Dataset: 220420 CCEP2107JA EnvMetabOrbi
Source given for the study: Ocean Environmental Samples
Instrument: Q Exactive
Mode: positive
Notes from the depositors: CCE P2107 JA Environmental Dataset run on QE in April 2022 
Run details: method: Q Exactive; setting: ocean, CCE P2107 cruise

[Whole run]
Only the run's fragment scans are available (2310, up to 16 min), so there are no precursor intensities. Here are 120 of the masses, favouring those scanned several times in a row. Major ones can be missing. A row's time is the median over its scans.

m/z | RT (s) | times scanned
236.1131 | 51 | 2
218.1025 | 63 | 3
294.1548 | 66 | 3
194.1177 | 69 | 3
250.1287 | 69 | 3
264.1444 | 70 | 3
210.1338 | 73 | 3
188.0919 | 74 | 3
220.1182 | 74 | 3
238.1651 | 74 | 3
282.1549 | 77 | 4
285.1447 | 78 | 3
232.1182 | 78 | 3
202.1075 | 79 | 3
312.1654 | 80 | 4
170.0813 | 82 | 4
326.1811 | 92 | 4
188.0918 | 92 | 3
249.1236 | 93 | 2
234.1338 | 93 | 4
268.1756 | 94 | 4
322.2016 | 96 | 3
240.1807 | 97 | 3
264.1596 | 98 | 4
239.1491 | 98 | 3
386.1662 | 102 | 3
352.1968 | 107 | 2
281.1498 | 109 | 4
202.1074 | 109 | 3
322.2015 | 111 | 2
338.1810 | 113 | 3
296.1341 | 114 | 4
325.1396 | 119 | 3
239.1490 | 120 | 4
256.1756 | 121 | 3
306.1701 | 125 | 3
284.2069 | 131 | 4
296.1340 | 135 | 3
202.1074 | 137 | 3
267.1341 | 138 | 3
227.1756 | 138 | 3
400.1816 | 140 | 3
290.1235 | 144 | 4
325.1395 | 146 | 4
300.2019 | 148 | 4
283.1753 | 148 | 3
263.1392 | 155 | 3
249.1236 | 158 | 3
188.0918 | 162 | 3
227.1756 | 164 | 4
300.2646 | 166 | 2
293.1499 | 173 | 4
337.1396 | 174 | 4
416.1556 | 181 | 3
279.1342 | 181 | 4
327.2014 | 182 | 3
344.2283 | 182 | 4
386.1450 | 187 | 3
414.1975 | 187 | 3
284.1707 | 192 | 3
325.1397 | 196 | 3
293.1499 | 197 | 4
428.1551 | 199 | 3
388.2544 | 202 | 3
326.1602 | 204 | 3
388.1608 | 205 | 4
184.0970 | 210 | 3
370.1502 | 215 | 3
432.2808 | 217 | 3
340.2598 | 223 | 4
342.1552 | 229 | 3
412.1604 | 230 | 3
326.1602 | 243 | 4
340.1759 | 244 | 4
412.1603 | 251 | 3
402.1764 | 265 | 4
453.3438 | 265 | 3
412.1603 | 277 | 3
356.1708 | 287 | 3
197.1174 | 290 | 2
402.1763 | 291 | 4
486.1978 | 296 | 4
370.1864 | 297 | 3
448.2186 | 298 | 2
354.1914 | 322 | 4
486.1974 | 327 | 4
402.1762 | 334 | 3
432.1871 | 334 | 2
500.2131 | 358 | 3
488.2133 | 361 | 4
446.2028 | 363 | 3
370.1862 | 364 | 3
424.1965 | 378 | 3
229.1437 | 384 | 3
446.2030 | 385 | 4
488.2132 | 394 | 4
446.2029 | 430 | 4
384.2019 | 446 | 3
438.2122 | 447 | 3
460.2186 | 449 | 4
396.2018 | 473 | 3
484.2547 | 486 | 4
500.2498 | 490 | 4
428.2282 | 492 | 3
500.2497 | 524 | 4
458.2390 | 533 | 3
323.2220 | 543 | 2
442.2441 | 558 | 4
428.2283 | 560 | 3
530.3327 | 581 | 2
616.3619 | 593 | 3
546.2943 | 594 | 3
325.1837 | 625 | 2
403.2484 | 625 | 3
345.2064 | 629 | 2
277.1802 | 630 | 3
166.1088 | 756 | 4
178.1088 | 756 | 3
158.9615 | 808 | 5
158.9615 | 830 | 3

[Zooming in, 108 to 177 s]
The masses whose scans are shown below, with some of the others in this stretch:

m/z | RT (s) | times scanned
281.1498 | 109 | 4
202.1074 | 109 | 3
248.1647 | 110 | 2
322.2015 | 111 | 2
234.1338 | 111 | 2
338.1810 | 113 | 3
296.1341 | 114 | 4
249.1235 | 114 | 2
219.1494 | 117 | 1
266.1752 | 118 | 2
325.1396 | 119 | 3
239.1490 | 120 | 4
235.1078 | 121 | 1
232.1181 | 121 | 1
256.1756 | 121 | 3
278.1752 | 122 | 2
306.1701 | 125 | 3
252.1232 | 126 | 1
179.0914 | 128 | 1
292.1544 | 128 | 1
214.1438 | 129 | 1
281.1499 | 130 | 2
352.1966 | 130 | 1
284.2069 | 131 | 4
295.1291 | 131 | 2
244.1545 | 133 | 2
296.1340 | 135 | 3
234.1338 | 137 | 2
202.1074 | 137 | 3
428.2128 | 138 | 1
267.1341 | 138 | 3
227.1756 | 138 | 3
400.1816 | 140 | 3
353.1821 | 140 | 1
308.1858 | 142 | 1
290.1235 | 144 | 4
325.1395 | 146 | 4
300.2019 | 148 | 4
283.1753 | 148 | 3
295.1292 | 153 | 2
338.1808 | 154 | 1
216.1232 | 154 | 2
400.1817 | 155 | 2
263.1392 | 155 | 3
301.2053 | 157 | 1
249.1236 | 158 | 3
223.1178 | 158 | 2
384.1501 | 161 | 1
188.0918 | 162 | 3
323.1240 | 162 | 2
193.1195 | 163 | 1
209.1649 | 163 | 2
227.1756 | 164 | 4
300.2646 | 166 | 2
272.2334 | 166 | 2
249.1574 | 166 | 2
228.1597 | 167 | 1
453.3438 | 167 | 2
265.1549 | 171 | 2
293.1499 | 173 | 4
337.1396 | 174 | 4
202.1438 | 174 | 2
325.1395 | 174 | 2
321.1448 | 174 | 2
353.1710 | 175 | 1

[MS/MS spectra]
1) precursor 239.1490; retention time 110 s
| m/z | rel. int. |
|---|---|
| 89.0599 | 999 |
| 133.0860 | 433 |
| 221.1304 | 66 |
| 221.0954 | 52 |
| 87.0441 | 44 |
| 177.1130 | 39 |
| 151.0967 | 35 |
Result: Likely pentaethylene glycol, OCCOCCOCCOCCOCCO (C10H22O6, [M+H]+). Confidence 0.78. Class: Organooxygen compounds.
Ranked candidates for C10H22O6 [M+H]+:
pentaethylene glycol, OCCOCCOCCOCCOCCO (78%)
something else (22%)
Peak assignments:
87.0441 = C4H7O2+
89.0599 = C4H9O2+ (piece *CCOCCO)
133.0860 = C6H13O3+ (piece *CCOCCOCCO)

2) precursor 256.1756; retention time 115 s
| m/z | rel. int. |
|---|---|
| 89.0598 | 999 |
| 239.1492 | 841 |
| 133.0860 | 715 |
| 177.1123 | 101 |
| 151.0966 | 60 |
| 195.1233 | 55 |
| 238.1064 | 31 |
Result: Comes out with scan 1, and the two masses fit one molecule, C10H22O6, as [M+H]+ there and [M+NH4]+ here. pentaethylene glycol, OCCOCCOCCOCCOCCO; C10H22O6, [M+NH4]+. No standard was run. Confidence 0.91. Class: Organooxygen compounds.
Ranked candidates for C10H22O6 [M+NH4]+:
pentaethylene glycol, OCCOCCOCCOCCOCCO (91%)
something else (9%)
Peak assignments:
89.0598 = C4H9O2+ (piece *CCOCCO)
133.0860 = C6H13O3+ (piece *CCOCCOCCO)
151.0966 = C6H15O4+ (piece *OCCOCCOCCO)
177.1123 = C8H17O4+ (piece *CCOCCOCCOCCO)
195.1233 = C8H19O5+ (piece *OCCOCCOCCOCCO)
239.1492 = C10H23O6+ loss of NH3

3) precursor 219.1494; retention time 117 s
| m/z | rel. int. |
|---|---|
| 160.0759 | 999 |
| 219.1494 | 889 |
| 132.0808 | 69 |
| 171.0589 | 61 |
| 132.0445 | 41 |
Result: Composition C13H19N2O+; not identified further. Confidence 1.00. Class: Indoles and derivatives.
Ranked candidates:
Cinobufotenine, C[N+](C)(C)CCc1c[nH]c2ccc(O)cc12 as [M]+ (18%)
N-despropyl ropinirole, CCCNCCc1cccc2c1CC(=O)N2 as [M+H]+ (3%)
something else (79%)
Peak assignments:
132.0445 = C8H6NO+ loss of C5H13N
132.0808 = C9H10N+ loss of C4H9NO
160.0759 = C10H10NO+ loss of C3H9N
219.1494 = C13H19N2O+ (precursor)

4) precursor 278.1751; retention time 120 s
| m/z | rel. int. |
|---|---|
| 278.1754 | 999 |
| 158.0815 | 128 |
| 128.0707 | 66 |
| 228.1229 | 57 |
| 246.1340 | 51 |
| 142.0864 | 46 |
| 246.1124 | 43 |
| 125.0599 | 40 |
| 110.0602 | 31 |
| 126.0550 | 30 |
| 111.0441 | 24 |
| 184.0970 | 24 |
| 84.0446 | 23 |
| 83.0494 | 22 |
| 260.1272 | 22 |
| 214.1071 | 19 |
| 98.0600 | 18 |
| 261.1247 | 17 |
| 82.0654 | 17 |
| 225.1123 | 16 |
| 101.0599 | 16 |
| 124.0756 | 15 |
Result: Composition C16H24NO3+; not identified further. Confidence 0.98.
Peak assignments:
82.0654 = C5H8N+ loss of C11H16O3
83.0494 = C5H7O+ loss of C11H17NO2
84.0446 = C4H6NO+ loss of C12H18O2
98.0600 = C5H8NO+ loss of C11H16O2
101.0599 = C5H9O2+ loss of C11H15NO
110.0602 = C6H8NO+ loss of C10H16O2
111.0441 = C6H7O2+ loss of C10H17NO
124.0756 = C7H10NO+ loss of C9H14O2
125.0599 = C7H9O2+ loss of C9H15NO
126.0550 = C6H8NO2+ loss of C10H16O
128.0707 = C6H10NO2+ loss of C10H14O
142.0864 = C7H12NO2+ loss of C9H12O
158.0815 = C7H12NO3+ loss of C9H12
184.0970 = C9H14NO3+ loss of C7H10
278.1754 = C16H24NO3+ (precursor)

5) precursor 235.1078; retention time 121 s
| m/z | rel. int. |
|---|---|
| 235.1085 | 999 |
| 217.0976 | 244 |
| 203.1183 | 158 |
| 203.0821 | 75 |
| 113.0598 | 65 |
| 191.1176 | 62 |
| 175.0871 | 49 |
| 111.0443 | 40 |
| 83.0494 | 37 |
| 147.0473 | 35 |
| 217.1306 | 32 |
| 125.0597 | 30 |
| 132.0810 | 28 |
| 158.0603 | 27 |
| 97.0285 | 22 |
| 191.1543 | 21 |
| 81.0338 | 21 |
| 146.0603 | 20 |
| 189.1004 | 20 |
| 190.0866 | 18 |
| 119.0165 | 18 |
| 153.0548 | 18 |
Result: Composition C12H15N2O3+; not identified further. Confidence 1.00.
Peak assignments:
81.0338 = C5H5O+ loss of C7H10N2O2
83.0494 = C5H7O+ loss of C7H8N2O2
97.0285 = C5H5O2+ loss of C7H10N2O
111.0443 = C6H7O2+ loss of C6H8N2O
113.0598 = C6H9O2+ loss of C6H6N2O
125.0597 = C7H9O2+ loss of C5H6N2O
132.0810 = C9H10N+ loss of C3H5NO3
146.0603 = C9H8NO+ loss of C3H7NO2
153.0548 = C8H9O3+ loss of C4H6N2
158.0603 = C10H8NO+ loss of C2H7NO2
175.0871 = C10H11N2O+ loss of C2H4O2
190.0866 = C11H12NO2+ loss of CH3NO
191.1176 = C11H15N2O+ loss of CO2
203.0821 = C11H11N2O2+ loss of CH4O
217.0976 = C12H13N2O2+ loss of H2O
235.1085 = C12H15N2O3+ (precursor)

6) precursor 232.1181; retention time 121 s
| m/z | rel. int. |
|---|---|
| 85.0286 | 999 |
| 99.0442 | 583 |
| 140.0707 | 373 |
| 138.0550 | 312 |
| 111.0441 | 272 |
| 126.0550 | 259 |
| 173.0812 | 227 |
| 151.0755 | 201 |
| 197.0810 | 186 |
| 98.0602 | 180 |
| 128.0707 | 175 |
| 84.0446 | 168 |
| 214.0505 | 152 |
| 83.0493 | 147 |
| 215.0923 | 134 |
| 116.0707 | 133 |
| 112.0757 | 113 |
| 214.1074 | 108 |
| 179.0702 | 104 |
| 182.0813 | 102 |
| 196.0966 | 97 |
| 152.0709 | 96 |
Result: Composition C10H18NO5+; not identified further. Confidence 1.00.
Peak assignments:
83.0493 = C5H7O+ loss of C5H11NO4
84.0446 = C4H6NO+ loss of C6H12O4
85.0286 = C4H5O2+ loss of C6H13NO3
98.0602 = C5H8NO+ loss of C5H10O4
99.0442 = C5H7O2+ loss of C5H11NO3
111.0441 = C6H7O2+ loss of C4H11NO3
112.0757 = C6H10NO+ loss of C4H8O4
116.0707 = C5H10NO2+ loss of C5H8O3
126.0550 = C6H8NO2+ loss of C4H10O3
128.0707 = C6H10NO2+ loss of C4H8O3
138.0550 = C7H8NO2+
140.0707 = C7H10NO2+ loss of C3H8O3
151.0755 = C9H11O2+
152.0709 = C8H10NO2+
173.0812 = C8H13O4+ loss of C2H5NO
179.0702 = C10H11O3+ loss of 2 H2O + NH3
182.0813 = C9H12NO3+
196.0966 = C10H14NO3+ loss of 2 H2O
197.0810 = C10H13O4+ loss of H2O + NH3
214.1074 = C10H16NO4+ loss of H2O
215.0923 = C10H15O5+ loss of NH3

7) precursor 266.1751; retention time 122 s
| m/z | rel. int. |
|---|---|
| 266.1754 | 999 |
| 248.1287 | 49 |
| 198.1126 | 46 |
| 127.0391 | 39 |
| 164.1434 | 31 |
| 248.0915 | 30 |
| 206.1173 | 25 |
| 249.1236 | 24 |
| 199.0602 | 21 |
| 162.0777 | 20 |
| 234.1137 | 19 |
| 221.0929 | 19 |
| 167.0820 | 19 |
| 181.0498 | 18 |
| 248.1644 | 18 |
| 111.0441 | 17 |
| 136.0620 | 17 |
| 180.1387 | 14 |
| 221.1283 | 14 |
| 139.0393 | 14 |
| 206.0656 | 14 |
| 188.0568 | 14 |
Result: Composition C15H24NO3+; not identified further. Confidence 0.93.
Peak assignments:
111.0441 = C6H7O2+ loss of C9H17NO
127.0391 = C6H7O3+ loss of C9H17N
139.0393 = C7H7O3+ loss of C8H17N
164.1434 = C11H18N+ loss of C4H6O3
180.1387 = C11H18NO+ loss of C4H6O2
198.1126 = C10H16NO3+ loss of C5H8
206.1173 = C12H16NO2+ loss of C3H8O
248.1644 = C15H22NO2+ loss of H2O
266.1754 = C15H24NO3+ (precursor)

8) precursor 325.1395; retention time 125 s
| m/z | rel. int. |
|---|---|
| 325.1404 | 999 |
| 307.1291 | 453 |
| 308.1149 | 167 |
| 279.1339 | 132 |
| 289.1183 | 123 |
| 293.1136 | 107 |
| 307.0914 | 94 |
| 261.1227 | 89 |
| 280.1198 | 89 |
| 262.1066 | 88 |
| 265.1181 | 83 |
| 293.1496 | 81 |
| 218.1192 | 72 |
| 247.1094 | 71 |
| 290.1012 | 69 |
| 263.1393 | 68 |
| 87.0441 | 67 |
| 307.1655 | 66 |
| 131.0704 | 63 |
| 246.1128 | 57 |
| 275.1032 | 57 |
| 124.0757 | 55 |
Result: Composition C15H21N2O6+; not identified further. Confidence 0.99.
Peak assignments:
87.0441 = C4H7O2+
124.0757 = C7H10NO+
131.0704 = C6H11O3+ loss of C9H10N2O3
246.1128 = C14H16NO3+ loss of CH5NO3
263.1393 = C14H19N2O3+ loss of CH2O3
265.1181 = C13H17N2O4+ loss of C2H4O2
275.1032 = C14H15N2O4+
279.1339 = C14H19N2O4+ loss of CH2O2
289.1183 = C15H17N2O4+ loss of 2 H2O
293.1136 = C14H17N2O5+ loss of CH4O
307.1291 = C15H19N2O5+ loss of H2O
325.1404 = C15H21N2O6+ (precursor)

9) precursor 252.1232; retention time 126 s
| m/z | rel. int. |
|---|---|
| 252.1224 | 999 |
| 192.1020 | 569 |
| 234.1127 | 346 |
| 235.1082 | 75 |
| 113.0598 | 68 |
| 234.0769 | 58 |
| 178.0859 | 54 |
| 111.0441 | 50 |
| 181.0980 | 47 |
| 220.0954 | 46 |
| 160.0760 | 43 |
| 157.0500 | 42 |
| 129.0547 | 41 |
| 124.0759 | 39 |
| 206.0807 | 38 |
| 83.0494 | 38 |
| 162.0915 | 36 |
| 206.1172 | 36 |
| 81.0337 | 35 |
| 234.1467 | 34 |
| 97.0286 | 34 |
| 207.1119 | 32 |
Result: Composition C13H18NO4+; not identified further. Confidence 1.00.
Peak assignments:
81.0337 = C5H5O+ loss of C8H13NO3
83.0494 = C5H7O+ loss of C8H11NO3
97.0286 = C5H5O2+ loss of C8H13NO2
111.0441 = C6H7O2+ loss of C7H11NO2
113.0598 = C6H9O2+ loss of C7H9NO2
124.0759 = C7H10NO+ loss of C6H8O3
129.0547 = C6H9O3+ loss of C7H9NO
157.0500 = C7H9O4+ loss of C6H9N
160.0760 = C10H10NO+ loss of C3H8O3
162.0915 = C10H12NO+ loss of C3H6O3
178.0859 = C10H12NO2+ loss of C3H6O2
192.1020 = C11H14NO2+ loss of C2H4O2
206.0807 = C11H12NO3+ loss of C2H6O
206.1172 = C12H16NO2+ loss of CH2O2
234.1127 = C13H16NO3+ loss of H2O
252.1224 = C13H18NO4+ (precursor)

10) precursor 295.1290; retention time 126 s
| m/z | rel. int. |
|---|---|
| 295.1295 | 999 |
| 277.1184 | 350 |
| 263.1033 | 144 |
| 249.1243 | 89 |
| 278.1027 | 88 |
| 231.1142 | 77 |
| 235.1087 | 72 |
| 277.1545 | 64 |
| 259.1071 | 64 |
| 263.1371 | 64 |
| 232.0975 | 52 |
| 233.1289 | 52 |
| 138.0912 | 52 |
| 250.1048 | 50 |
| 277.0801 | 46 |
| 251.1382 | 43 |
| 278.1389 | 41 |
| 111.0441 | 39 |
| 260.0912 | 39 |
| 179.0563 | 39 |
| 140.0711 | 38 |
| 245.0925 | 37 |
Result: Composition C14H19N2O5+; not identified further. Confidence 1.00.
Peak assignments:
111.0441 = C6H7O2+ loss of C8H12N2O3
138.0912 = C8H12NO+ loss of C6H7NO4
140.0711 = C7H10NO2+ loss of C7H9NO3
232.0975 = C13H14NO3+ loss of CH5NO2
233.1289 = C13H17N2O2+ loss of CH2O3
235.1087 = C12H15N2O3+ loss of C2H4O2
245.0925 = C13H13N2O3+
249.1243 = C13H17N2O3+ loss of CH2O2
260.0912 = C14H14NO4+ loss of H2O + NH3
263.1033 = C13H15N2O4+ loss of CH4O
277.1184 = C14H17N2O4+ loss of H2O
278.1027 = C14H16NO5+ loss of NH3
295.1295 = C14H19N2O5+ (precursor)

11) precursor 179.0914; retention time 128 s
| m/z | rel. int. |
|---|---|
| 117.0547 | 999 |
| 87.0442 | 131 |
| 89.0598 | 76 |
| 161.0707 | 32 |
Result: Likely formula C7H14O5 ([M+H]+, ion C7H15O5+). Confidence 1.00.
Ranked candidates for C7H14O5 [M+H]+:
2-(2-hydroxyethoxy)ethyl 2-methoxyacetate, COCC(=O)OCCOCCO (17%)
something else (83%)
Peak assignments:
87.0442 = C4H7O2+ loss of C3H8O3
89.0598 = C4H9O2+ loss of C3H6O3
117.0547 = C5H9O3+ loss of C2H6O2

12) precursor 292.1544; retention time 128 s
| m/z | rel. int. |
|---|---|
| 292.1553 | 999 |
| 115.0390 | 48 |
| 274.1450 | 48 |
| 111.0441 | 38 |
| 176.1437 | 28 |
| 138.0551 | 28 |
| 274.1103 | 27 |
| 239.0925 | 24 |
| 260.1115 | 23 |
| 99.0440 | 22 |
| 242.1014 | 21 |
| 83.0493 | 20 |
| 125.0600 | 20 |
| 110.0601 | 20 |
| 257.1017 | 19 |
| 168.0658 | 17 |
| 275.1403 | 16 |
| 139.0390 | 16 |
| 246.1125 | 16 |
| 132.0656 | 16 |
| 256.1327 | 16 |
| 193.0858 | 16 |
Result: Composition C16H22NO4+; not identified further. Confidence 0.99.
Peak assignments:
83.0493 = C5H7O+
99.0440 = C5H7O2+ loss of C11H15NO2
110.0601 = C6H8NO+ loss of C10H14O3
111.0441 = C6H7O2+ loss of C10H15NO2
115.0390 = C5H7O3+ loss of C11H15NO
125.0600 = C7H9O2+ loss of C9H13NO2
132.0656 = C5H10NO3+ loss of C11H12O
138.0551 = C7H8NO2+ loss of C9H14O2
139.0390 = C7H7O3+ loss of C9H15NO
168.0658 = C8H10NO3+ loss of C8H12O
176.1437 = C12H18N+ loss of C4H4O4
193.0858 = C11H13O3+ loss of C5H9NO
246.1125 = C14H16NO3+ loss of C2H6O
256.1327 = C16H18NO2+ loss of 2 H2O
274.1450 = C16H20NO3+ loss of H2O
292.1553 = C16H22NO4+ (precursor)

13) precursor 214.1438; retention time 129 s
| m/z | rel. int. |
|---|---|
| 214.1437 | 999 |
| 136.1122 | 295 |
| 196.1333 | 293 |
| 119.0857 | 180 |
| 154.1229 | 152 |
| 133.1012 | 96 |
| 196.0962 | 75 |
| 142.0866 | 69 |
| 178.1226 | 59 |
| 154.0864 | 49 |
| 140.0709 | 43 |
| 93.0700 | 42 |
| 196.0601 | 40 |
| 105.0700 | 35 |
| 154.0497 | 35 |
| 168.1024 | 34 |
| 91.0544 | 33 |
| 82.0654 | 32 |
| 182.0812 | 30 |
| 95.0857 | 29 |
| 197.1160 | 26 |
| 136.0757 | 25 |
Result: Composition C11H20NO3+; not identified further. Confidence 1.00.
Peak assignments:
82.0654 = C5H8N+ loss of C6H12O3
91.0544 = C7H7+
93.0700 = C7H9+ loss of C4H11NO3
95.0857 = C7H11+ loss of C4H9NO3
105.0700 = C8H9+
119.0857 = C9H11+
133.1012 = C10H13+
136.0757 = C8H10NO+
136.1122 = C9H14N+ loss of C2H6O3
140.0709 = C7H10NO2+ loss of C4H10O
142.0866 = C7H12NO2+ loss of C4H8O
154.0864 = C8H12NO2+ loss of C3H8O
154.1229 = C9H16NO+ loss of C2H4O2
168.1024 = C9H14NO2+ loss of C2H6O
178.1226 = C11H16NO+ loss of 2 H2O
196.1333 = C11H18NO2+ loss of H2O
214.1437 = C11H20NO3+ (precursor)

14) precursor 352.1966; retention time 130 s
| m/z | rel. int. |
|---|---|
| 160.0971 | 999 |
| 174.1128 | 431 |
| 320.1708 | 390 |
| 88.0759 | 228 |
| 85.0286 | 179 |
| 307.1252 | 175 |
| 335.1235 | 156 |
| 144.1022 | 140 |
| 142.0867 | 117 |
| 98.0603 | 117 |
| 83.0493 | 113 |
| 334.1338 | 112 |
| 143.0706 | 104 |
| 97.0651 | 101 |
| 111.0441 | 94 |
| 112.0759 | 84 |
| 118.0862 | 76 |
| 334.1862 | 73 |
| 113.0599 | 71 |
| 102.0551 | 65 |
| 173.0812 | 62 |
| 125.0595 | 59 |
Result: Composition C15H30NO8+; not identified further. Confidence 1.00. Class: Organooxygen compounds.
Peak assignments:
83.0493 = C5H7O+
85.0286 = C4H5O2+
88.0759 = C4H10NO+
97.0651 = C6H9O+
98.0603 = C5H8NO+
102.0551 = C4H8NO2+
111.0441 = C6H7O2+
112.0759 = C6H10NO+
113.0599 = C6H9O2+
118.0862 = C5H12NO2+
125.0595 = C7H9O2+
142.0867 = C7H12NO2+
143.0706 = C7H11O3+
144.1022 = C7H14NO2+
160.0971 = C7H14NO3+ loss of C8H16O5
173.0812 = C8H13O4+ loss of C7H17NO4
174.1128 = C8H16NO3+ loss of C7H14O5
320.1708 = C14H26NO7+ loss of CH4O
334.1862 = C15H28NO7+ loss of H2O

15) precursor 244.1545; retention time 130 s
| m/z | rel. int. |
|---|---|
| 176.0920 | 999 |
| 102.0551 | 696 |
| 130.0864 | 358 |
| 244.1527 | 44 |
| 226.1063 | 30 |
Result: Composition C12H22NO4+; not identified further. Confidence 1.00. Class: Carboxylic acids and derivatives.
Peak assignments:
102.0551 = C4H8NO2+ loss of C8H14O2
130.0864 = C6H12NO2+ loss of C6H10O2
176.0920 = C7H14NO4+ loss of C5H8
244.1527 = C12H22NO4+ (precursor)

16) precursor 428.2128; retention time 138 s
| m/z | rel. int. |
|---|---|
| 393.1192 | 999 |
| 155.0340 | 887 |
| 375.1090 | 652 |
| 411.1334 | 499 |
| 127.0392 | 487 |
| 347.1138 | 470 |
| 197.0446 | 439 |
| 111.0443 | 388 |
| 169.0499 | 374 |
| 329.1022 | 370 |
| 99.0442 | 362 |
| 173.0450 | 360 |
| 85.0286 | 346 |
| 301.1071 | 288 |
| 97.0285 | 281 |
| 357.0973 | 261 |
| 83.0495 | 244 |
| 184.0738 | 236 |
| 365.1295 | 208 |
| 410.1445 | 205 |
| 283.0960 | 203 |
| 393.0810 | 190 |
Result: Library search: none. No confident formula. Small ions: 173.0450 C7H9O5+, 169.0499 C8H9O4+, 155.0340 C7H7O4+, 127.0392 C6H7O3+, 111.0443 C6H7O2+, 99.0442 C5H7O2+, 97.0285 C5H5O2+, 85.0286 C4H5O2+, 83.0495 C5H7O+.

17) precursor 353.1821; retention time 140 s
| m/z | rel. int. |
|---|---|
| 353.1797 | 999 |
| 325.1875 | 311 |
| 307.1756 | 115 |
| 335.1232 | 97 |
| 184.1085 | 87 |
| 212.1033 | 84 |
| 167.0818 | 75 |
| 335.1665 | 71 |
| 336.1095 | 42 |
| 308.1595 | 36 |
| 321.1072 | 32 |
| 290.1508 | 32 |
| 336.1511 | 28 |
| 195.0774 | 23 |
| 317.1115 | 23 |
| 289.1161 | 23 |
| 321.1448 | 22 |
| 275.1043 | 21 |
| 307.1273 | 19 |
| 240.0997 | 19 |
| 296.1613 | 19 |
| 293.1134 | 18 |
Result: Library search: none. No confident formula. Precursor loses CO to 325.1875, CH2O2 to 307.1756. Small ions: 167.0818 C8H11N2O2+.

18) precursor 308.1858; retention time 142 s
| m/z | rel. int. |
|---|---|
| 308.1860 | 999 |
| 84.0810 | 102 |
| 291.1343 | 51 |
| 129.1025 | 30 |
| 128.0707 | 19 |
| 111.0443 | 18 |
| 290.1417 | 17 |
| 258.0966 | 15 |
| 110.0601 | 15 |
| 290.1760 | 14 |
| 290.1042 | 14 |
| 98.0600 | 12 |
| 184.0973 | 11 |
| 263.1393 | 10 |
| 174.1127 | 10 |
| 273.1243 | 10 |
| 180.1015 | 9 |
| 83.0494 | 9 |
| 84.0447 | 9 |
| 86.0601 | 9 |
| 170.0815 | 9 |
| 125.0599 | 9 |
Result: Tentative composition C17H26NO4+. Confidence 0.80.
Peak assignments:
83.0494 = C5H7O+
84.0447 = C4H6NO+
84.0810 = C5H10N+
86.0601 = C4H8NO+
98.0600 = C5H8NO+
110.0601 = C6H8NO+ loss of C11H18O3
111.0443 = C6H7O2+ loss of C11H19NO2
125.0599 = C7H9O2+ loss of C10H17NO2
128.0707 = C6H10NO2+ loss of C11H16O2
170.0815 = C8H12NO3+ loss of C9H14O
174.1127 = C8H16NO3+ loss of C9H10O
180.1015 = C10H14NO2+ loss of C7H12O2
184.0973 = C9H14NO3+ loss of C8H12O
290.1760 = C17H24NO3+ loss of H2O
308.1860 = C17H26NO4+ (precursor)

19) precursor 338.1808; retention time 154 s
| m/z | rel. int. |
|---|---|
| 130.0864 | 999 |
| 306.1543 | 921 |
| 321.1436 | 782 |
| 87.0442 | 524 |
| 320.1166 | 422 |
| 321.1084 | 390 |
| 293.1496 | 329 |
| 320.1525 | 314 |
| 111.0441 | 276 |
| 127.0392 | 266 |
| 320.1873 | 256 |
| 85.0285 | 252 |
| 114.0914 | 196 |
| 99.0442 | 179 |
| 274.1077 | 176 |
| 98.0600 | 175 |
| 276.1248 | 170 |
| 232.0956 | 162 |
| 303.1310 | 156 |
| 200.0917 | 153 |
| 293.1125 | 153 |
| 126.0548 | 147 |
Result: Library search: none. No confident formula. Precursor loses CH4O to 306.1543. Small ions: 130.0864 C6H12NO2+, 127.0392 C6H7O3+, 126.0548 C6H8NO2+, 114.0914 C6H12NO+, 111.0441 C6H7O2+, 99.0442 C5H7O2+, 98.0600 C5H8NO+, 87.0442 C4H7O2+, 85.0285 C4H5O2+.

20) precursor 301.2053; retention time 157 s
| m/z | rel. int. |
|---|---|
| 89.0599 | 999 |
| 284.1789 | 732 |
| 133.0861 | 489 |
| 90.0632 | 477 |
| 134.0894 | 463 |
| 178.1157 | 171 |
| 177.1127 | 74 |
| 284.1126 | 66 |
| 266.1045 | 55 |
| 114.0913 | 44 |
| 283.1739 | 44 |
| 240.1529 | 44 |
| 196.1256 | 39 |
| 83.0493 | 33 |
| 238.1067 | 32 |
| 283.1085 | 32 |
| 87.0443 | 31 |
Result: Composition C12H30NO7+; not identified further. What was isolated is the M+1 isotope of that ion.

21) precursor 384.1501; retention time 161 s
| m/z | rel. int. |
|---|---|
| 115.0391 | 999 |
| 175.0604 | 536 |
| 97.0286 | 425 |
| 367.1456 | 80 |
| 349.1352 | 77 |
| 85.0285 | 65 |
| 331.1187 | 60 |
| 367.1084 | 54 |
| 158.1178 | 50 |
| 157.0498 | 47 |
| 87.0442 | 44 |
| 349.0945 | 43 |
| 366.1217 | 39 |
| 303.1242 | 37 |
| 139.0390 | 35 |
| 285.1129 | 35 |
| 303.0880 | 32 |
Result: Tentative composition C14H26NO11+. Confidence 0.79.
Ranked candidates for C14H22O11 [M+NH4]+:
CC(=O)C1OC(OC2C(C(=O)O)OC(C)C(O)C2O)C(O)C(O)C1O (7%)
COC1C(C=O)OC(OC2C(C(=O)O)OC(C)C(O)C2O)C(O)C1O (5%)
something else (88%)
Peak assignments:
85.0285 = C4H5O2+
87.0442 = C4H7O2+
97.0286 = C5H5O2+
115.0391 = C5H7O3+
157.0498 = C7H9O4+
158.1178 = C8H16NO2+
175.0604 = C7H11O5+

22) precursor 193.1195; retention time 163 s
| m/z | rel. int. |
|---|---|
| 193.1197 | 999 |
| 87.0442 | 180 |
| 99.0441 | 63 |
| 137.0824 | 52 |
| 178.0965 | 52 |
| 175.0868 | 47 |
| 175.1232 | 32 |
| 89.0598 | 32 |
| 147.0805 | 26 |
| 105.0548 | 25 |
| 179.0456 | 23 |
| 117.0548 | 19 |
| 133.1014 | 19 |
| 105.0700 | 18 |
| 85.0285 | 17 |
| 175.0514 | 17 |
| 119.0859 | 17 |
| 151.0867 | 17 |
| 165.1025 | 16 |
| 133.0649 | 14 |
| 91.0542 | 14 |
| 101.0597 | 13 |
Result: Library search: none. No confident formula. Small ions: 165.1025 C9H13N2O+, 151.0867 C8H11N2O+, 137.0824 C6H9N4+, 119.0859 C9H11+, 117.0548 C5H9O3+, 105.0548 C4H9O3+, 101.0597 C5H9O2+, 99.0441 C5H7O2+, 89.0598 C4H9O2+, 87.0442 C4H7O2+, 85.0285 C4H5O2+.

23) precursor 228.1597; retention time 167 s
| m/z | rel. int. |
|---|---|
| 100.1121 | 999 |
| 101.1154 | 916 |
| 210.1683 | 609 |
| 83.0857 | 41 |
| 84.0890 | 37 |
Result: Composition C12H22NO3+; not identified further.

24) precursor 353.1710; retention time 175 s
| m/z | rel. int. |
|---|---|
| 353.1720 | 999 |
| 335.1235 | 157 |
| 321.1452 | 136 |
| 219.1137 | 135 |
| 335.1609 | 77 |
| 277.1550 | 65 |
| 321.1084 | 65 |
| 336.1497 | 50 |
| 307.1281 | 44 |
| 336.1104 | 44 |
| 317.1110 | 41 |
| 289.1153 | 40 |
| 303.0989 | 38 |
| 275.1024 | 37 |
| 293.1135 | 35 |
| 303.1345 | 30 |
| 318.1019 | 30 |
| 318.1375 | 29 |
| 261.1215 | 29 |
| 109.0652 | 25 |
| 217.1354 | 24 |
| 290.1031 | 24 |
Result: Tentative composition C17H25N2O6+. This ion alone may not settle the call. Confidence 0.54.
Peak assignments:
109.0652 = C7H9O+
219.1137 = C12H15N2O2+ loss of C5H10O4
275.1024 = C14H15N2O4+
277.1550 = C15H21N2O3+ loss of C2H4O3
290.1031 = C15H16NO5+
293.1135 = C14H17N2O5+ loss of C3H8O
303.1345 = C16H19N2O4+
321.1452 = C16H21N2O5+ loss of CH4O
335.1609 = C17H23N2O5+ loss of H2O
353.1720 = C17H25N2O6+ (precursor)

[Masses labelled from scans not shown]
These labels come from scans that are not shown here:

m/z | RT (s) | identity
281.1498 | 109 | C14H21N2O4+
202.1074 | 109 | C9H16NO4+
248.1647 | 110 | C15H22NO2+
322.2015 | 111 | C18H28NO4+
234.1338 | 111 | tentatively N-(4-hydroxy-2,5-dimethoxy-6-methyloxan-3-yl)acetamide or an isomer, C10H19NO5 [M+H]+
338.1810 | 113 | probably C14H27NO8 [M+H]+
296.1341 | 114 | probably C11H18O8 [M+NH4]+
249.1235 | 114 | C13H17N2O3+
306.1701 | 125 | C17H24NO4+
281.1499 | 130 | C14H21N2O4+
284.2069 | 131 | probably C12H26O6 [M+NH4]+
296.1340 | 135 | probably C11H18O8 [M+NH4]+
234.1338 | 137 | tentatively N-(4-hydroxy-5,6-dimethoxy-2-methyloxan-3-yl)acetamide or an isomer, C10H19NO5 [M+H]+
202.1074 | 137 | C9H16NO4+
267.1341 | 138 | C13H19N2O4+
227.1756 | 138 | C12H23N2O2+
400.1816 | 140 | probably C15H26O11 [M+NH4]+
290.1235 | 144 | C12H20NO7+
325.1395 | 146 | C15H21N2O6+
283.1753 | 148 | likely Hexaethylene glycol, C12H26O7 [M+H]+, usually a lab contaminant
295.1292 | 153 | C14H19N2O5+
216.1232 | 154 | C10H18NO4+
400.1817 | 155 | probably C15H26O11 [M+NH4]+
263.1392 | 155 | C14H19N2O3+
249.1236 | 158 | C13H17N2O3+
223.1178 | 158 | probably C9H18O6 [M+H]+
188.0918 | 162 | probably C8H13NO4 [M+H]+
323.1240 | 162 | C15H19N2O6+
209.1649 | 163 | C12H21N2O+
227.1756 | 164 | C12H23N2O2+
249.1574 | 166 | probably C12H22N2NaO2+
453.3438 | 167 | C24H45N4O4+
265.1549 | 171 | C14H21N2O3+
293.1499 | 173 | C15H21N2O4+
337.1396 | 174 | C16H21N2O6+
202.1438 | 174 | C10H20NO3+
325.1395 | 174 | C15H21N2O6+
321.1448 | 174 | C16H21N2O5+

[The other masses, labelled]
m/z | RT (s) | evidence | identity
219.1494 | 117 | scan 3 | C13H19N2O+
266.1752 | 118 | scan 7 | C15H24NO3+
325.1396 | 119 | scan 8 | C15H21N2O6+
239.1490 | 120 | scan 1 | likely pentaethylene glycol, C10H22O6 [M+H]+, usually a lab contaminant
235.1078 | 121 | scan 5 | C12H15N2O3+
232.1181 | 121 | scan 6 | C10H18NO5+
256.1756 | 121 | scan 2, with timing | probably [M+NH4]+ of the molecule that gives 239.1490 (likely pentaethylene glycol), usually a lab contaminant
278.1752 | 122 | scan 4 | C16H24NO3+
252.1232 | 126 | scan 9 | C13H18NO4+
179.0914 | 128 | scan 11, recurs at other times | probably C7H14O5 [M+H]+ (perhaps background, or a peak's tail)
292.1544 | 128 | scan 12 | C16H22NO4+
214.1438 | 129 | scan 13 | C11H20NO3+
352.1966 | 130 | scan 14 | C15H30NO8+
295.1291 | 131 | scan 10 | C14H19N2O5+
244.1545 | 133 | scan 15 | C12H22NO4+
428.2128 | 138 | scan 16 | unassigned
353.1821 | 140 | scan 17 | unassigned
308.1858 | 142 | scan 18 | tentatively C17H26NO4+
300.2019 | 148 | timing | probably [M+NH4]+ of the molecule that gives 283.1753 (likely Hexaethylene glycol), usually a lab contaminant
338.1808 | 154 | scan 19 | unassigned
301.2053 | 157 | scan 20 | perhaps an isotope peak of C12H30NO7+
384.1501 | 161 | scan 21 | tentatively C14H26NO11+
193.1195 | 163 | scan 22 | unassigned
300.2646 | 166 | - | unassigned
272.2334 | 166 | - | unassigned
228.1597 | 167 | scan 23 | probably C12H22NO3+
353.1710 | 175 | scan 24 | tentatively C17H25N2O6+

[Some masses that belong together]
- At 120 s, 2 masses probably come from one molecule, likely pentaethylene glycol (C10H22O6), usually a lab contaminant: 239.1490 [M+H]+ and 256.1756 [M+NH4]+.
- At 148 s, 2 masses probably come from one molecule, likely Hexaethylene glycol (C12H26O7), usually a lab contaminant: 283.1753 [M+H]+ and 300.2019 [M+NH4]+.